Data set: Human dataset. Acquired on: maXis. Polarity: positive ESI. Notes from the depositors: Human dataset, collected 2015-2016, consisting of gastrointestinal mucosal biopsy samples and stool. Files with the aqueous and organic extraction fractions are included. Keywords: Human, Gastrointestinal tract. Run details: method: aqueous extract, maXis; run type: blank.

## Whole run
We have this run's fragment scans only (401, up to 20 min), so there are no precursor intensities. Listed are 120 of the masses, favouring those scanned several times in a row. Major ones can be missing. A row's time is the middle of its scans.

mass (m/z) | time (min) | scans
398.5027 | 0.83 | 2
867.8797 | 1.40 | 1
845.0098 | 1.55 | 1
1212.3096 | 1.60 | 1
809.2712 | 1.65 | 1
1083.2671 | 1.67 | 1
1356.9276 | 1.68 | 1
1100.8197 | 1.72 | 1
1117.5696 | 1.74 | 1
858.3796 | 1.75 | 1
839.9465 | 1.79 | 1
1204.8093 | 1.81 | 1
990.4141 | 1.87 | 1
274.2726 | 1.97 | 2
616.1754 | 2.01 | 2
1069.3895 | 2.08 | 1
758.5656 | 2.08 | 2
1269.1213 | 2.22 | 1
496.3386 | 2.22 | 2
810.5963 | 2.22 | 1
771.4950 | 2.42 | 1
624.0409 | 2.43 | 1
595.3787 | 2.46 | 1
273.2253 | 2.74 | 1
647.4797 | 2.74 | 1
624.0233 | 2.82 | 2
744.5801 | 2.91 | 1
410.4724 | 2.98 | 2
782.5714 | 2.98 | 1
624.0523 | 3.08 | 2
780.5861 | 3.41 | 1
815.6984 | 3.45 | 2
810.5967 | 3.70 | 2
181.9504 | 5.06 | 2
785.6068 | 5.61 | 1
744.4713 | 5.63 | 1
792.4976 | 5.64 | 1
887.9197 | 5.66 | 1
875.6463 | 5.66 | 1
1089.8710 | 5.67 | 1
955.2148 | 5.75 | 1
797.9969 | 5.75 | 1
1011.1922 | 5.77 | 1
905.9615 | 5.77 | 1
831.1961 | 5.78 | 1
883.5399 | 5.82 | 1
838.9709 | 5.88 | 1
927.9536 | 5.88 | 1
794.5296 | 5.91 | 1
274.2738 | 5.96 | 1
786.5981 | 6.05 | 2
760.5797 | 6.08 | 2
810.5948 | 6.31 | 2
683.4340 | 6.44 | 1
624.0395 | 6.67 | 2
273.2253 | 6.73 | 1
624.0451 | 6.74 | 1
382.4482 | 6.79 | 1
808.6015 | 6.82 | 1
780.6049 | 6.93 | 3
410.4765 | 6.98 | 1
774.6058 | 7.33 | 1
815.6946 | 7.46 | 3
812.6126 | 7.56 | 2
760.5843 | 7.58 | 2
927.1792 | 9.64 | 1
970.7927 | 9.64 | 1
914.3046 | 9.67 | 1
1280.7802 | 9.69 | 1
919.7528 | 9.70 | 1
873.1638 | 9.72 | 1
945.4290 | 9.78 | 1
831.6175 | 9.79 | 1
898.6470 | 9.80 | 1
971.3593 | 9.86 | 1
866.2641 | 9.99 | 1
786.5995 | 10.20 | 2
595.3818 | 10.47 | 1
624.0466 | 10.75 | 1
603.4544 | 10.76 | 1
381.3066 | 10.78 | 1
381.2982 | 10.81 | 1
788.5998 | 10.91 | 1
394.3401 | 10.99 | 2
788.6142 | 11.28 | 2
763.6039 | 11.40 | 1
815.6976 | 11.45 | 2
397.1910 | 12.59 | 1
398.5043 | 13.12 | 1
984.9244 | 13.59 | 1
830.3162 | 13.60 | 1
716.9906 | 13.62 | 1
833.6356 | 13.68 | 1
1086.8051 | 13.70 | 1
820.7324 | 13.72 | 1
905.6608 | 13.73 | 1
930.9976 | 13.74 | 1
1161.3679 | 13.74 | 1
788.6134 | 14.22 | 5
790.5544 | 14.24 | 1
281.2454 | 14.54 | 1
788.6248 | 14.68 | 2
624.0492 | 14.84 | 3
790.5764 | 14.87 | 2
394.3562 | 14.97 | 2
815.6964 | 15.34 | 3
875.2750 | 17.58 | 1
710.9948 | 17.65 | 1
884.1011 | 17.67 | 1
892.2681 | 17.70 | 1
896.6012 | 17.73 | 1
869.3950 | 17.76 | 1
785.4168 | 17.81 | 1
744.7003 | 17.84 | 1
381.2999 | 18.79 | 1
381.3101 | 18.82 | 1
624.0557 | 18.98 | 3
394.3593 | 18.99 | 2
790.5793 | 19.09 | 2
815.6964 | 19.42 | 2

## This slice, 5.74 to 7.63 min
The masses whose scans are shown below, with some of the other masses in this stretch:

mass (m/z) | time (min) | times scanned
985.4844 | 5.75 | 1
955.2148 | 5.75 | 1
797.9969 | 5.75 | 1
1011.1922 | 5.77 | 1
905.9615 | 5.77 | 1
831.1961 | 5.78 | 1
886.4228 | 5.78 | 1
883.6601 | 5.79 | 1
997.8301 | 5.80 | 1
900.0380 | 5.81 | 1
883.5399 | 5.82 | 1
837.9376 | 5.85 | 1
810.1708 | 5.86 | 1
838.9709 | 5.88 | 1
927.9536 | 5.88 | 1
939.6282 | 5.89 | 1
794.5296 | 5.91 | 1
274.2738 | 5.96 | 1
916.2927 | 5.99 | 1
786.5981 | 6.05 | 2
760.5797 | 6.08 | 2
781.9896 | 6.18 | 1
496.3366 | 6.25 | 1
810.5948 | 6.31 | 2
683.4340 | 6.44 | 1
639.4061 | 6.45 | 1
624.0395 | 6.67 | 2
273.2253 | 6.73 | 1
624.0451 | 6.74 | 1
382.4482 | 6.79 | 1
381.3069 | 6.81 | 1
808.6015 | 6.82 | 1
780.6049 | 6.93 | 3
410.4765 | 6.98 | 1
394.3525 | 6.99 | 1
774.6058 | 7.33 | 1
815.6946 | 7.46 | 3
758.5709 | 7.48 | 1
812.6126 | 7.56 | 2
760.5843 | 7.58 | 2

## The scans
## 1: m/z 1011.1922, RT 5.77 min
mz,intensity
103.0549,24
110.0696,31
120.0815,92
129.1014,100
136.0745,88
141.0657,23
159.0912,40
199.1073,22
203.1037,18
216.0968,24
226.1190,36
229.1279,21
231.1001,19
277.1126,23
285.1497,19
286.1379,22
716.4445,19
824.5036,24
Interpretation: Small ions: 103.0549 C8H7+. No formula scored well. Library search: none.

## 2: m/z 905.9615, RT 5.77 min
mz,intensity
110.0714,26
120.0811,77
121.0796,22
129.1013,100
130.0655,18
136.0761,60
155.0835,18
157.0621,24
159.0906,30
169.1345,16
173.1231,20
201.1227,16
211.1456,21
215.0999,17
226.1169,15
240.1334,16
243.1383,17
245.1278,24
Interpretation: Small ions: 169.1345 C9H17N2O+, 136.0761 C8H10NO+, 130.0655 C9H8N+. No formula scored well. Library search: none.

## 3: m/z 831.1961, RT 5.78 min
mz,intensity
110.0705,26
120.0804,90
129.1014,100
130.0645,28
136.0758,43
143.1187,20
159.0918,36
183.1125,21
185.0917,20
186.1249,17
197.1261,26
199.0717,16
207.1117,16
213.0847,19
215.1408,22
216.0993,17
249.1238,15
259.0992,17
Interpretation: Small ions: 143.1187 C7H15N2O+, 130.0645 C9H8N+. No formula scored well. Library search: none.

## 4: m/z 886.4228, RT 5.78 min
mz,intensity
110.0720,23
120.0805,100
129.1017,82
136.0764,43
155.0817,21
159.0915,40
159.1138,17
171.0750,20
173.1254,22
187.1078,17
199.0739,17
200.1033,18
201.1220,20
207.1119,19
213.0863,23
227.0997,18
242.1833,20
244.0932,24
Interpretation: Small ions: 136.0764 C8H10NO+. No formula scored well. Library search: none.

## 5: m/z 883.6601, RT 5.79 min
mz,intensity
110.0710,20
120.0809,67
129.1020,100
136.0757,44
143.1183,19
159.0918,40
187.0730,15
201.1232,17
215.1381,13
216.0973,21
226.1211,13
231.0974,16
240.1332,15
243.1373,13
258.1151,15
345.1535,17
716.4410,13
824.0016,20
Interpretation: Small ions: 143.1183 C7H15N2O+. No formula scored well. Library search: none.

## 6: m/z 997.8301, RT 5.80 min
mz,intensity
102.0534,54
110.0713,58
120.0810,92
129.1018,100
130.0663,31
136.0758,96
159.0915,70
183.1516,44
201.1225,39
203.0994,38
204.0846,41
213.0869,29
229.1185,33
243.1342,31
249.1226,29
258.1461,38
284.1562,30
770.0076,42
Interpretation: Small ions: 102.0534 C4H8NO2+. No formula scored well. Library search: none.

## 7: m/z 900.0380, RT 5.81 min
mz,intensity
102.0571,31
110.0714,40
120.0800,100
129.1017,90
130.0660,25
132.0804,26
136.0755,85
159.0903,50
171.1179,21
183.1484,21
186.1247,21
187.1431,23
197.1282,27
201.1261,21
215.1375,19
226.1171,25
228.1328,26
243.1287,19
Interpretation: Small ions: 132.0804 C9H10N+, 130.0660 C9H8N+. No formula scored well. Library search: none.

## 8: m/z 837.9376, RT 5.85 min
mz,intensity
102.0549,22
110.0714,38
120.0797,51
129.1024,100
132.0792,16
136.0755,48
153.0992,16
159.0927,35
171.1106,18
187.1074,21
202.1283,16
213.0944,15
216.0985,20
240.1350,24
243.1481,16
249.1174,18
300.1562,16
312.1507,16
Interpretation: Small ions: 102.0549 C4H8NO2+. No formula scored well. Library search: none.

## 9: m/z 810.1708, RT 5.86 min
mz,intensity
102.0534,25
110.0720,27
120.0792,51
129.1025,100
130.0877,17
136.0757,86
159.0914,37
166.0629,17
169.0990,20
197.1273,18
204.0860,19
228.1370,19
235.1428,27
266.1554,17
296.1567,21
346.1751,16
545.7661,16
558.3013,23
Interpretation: Small ions: 102.0534 C4H8NO2+. No formula scored well. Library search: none.

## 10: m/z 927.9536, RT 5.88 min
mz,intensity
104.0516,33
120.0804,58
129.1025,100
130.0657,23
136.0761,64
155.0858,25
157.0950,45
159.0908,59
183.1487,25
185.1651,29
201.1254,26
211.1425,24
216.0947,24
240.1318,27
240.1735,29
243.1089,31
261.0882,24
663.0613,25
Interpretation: Small ions: 155.0858 C12H11+, 136.0761 C8H10NO+, 130.0657 C9H8N+. No formula scored well. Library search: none.

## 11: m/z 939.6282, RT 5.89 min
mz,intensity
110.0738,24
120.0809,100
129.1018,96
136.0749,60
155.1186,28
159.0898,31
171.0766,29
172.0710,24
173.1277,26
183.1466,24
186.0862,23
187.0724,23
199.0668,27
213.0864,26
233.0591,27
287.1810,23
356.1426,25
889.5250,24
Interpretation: Small ions: 155.1186 C8H15N2O+. No formula scored well. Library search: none.

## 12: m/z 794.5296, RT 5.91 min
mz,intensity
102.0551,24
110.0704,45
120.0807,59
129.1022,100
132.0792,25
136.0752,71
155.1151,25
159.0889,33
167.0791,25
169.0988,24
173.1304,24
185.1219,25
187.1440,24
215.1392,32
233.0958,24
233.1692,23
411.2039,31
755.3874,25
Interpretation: Small ions: 102.0551 C4H8NO2+. No formula scored well. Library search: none.

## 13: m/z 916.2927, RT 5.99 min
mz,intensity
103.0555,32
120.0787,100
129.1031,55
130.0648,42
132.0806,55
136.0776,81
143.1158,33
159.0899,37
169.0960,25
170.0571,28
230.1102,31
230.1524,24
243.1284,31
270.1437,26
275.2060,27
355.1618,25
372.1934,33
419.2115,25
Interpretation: Small ions: 132.0806 C9H10N+, 130.0648 C9H8N+. No formula scored well. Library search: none.

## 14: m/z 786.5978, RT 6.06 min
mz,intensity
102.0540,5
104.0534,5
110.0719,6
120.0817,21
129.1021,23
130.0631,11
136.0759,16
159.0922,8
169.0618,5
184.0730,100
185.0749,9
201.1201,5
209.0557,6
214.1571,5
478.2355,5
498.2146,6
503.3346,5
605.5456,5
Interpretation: [M+H]+ of PC 36:2, C44H84NO8P (rule-based lipid annotation). Sum composition; the individual chains are not resolved.
Assigned peaks:
m/z 214.1571 C15H20N+
m/z 209.0557 C7H14O5P+
m/z 184.0730 C5H15NO4P+
m/z 169.0618 C5H14O4P+
m/z 136.0759 C8H10NO+
m/z 102.0540 C4H8NO2+

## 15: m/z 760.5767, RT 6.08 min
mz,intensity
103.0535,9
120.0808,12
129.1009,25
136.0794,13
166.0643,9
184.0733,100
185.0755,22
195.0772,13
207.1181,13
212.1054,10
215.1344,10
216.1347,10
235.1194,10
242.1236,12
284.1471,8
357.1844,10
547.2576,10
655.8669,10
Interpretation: A weak lead: PC 34:1, C42H82NO8P, [M+H]+. A better scan would help confirm this. (p = 0.68).
Assigned peaks:
m/z 284.1471 C14H22NO5+
m/z 195.0772 C7H16O4P+
m/z 184.0733 C5H15NO4P+
m/z 166.0643 C12H8N+
m/z 103.0535 C8H7+

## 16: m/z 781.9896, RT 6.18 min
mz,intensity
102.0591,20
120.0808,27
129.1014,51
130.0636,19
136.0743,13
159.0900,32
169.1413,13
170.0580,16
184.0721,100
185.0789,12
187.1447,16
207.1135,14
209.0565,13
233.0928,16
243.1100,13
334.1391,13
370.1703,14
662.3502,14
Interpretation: No formula scored well. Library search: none.

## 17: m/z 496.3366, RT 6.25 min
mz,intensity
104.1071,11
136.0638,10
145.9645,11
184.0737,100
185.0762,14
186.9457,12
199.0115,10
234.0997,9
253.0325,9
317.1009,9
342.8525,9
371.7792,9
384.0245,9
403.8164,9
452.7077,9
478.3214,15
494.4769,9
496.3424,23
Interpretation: Level 3: LPC 16:0 | C24H50NO7P | [M+H]+. Branching and the place of the chain on the backbone are not determined.
Assigned peaks:
m/z 496.3424 C24H51NO7P+ (precursor)
m/z 145.9645 C3HNO4P+
m/z 104.1071 C5H14NO+

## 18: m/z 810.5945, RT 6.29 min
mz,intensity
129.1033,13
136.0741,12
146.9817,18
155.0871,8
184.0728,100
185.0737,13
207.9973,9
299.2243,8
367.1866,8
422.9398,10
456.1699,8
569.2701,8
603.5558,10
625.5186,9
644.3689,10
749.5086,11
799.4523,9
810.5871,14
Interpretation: Likely the lipid PC 38:4 (C46H84NO8P, [M+H]+). (p = 0.74).
Assigned peaks:
m/z 184.0728 C5H15NO4P+
m/z 136.0741 C8H10NO+

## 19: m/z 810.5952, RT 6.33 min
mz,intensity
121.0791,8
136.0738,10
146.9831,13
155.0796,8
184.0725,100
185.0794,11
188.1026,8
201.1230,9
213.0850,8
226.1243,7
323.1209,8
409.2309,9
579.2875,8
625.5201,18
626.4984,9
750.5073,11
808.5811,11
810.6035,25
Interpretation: Likely the lipid PC 38:4 (C46H84NO8P, [M+H]+). (p = 0.74).
Assigned peaks:
m/z 810.6035 C46H85NO8P+ (precursor)
m/z 185.0794 C9H13O4+
m/z 184.0725 C5H15NO4P+
m/z 146.9831 C4H4O4P+

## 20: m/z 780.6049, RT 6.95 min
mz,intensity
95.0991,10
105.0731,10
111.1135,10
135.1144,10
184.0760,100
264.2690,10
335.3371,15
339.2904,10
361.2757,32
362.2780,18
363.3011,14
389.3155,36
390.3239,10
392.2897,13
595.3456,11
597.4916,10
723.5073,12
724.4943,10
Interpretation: No formula scored well. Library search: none.

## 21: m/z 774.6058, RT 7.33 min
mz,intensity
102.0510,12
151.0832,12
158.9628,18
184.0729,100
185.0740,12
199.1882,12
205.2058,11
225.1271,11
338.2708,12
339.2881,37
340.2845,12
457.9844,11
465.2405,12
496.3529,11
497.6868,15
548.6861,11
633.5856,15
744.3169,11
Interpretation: Losses from the precursor: C2H8NO4P to 633.5856. No formula scored well. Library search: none.

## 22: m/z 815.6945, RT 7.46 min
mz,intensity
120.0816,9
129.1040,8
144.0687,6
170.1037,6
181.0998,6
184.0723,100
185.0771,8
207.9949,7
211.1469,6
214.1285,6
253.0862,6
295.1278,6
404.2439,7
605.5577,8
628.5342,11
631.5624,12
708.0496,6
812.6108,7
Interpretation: Level 3: SM 42:1;O2 | C47H95N2O6P | [M+H]+. Only the total of carbons and double bonds is known.
Assigned peaks:
m/z 184.0723 C5H15NO4P+

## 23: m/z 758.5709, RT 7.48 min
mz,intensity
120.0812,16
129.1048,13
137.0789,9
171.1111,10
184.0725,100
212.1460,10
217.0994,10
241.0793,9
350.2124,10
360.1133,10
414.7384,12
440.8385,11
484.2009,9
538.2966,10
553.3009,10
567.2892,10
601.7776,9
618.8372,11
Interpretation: Fragments are those of a phosphatidylcholine. Mass fits PC 34:2, C42H80NO8P, as [M+H]+. Sum composition; the individual chains are not resolved.
Assigned peaks:
m/z 350.2124 C23H28NO2+
m/z 184.0725 C5H15NO4P+

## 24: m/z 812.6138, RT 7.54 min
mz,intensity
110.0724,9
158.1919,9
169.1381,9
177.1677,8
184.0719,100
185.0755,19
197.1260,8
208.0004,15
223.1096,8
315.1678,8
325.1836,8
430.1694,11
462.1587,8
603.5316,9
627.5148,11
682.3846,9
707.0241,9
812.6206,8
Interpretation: PC 38:3, C46H86NO8P, [M+H]+; phosphatidylcholine by its class-specific fragments. Sum composition; the individual chains are not resolved.
Assigned peaks:
m/z 812.6206 C46H87NO8P+ (precursor)
m/z 603.5316 C39H71O4+
m/z 208.0004 C5H7NO6P+
m/z 184.0719 C5H15NO4P+

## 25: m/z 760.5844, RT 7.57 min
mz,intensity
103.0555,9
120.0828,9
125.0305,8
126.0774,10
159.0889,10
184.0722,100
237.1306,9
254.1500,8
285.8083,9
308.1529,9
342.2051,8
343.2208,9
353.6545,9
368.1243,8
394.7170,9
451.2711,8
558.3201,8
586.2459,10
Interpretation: Lipid: PC 34:1 (C42H82NO8P, [M+H]+).
Assigned peaks:
m/z 343.2208 C15H36O6P+
m/z 254.1500 C10H25NO4P+
m/z 184.0722 C5H15NO4P+

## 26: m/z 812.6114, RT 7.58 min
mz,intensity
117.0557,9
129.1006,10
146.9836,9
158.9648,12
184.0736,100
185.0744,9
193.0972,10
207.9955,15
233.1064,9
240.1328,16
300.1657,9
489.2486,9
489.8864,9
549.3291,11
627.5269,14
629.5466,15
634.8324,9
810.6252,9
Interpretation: A weak lead: PC 38:3, C46H86NO8P, [M+H]+. (p = 0.57).
Assigned peaks:
m/z 629.5466 C41H73O4+
m/z 193.0972 C8H18O3P+
m/z 146.9836 C4H4O4P+

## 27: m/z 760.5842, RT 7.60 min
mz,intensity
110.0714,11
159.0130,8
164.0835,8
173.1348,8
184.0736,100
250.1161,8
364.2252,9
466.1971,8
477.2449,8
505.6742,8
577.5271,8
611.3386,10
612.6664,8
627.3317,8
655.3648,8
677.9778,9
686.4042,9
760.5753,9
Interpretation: Lipid: PC 34:1 (C42H82NO8P, [M+H]+).
Assigned peaks:
m/z 760.5753 C42H83NO8P+ (precursor)
m/z 577.5271 C34H74O4P+

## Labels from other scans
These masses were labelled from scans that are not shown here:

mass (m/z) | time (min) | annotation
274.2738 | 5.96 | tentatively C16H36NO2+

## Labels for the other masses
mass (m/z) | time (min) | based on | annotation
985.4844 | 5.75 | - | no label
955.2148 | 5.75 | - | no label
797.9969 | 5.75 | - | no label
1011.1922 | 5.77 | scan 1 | no label
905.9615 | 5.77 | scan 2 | no label
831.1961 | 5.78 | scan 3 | no label
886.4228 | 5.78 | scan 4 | no label
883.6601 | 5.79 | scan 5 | no label
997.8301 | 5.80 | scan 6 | no label
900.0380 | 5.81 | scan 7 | no label
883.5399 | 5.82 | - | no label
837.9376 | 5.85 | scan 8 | no label
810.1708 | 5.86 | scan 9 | no label
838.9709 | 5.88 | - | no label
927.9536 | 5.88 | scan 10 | no label
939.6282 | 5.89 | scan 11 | no label
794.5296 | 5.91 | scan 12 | no label
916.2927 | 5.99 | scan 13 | no label
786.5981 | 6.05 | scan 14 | PC 36:2, C44H84NO8P [M+H]+
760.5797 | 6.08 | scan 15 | tentatively PC 34:1, C42H82NO8P [M+H]+
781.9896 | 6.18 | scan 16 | no label
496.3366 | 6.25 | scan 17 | LPC 16:0, C24H50NO7P [M+H]+
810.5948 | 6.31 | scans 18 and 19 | likely PC 38:4, C46H84NO8P [M+H]+
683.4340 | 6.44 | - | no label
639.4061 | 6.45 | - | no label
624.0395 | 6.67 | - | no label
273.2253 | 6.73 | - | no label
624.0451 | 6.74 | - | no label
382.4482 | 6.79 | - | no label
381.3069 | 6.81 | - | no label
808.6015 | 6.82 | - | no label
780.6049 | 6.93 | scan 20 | no label
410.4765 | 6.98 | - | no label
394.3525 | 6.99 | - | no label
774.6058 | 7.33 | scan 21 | no label
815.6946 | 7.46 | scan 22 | SM 42:1;O2, C47H95N2O6P [M+H]+
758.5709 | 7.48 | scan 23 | PC 34:2, C42H80NO8P [M+H]+
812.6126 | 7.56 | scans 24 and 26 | PC 38:3, C46H86NO8P [M+H]+
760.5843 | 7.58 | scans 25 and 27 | PC 34:1, C42H82NO8P [M+H]+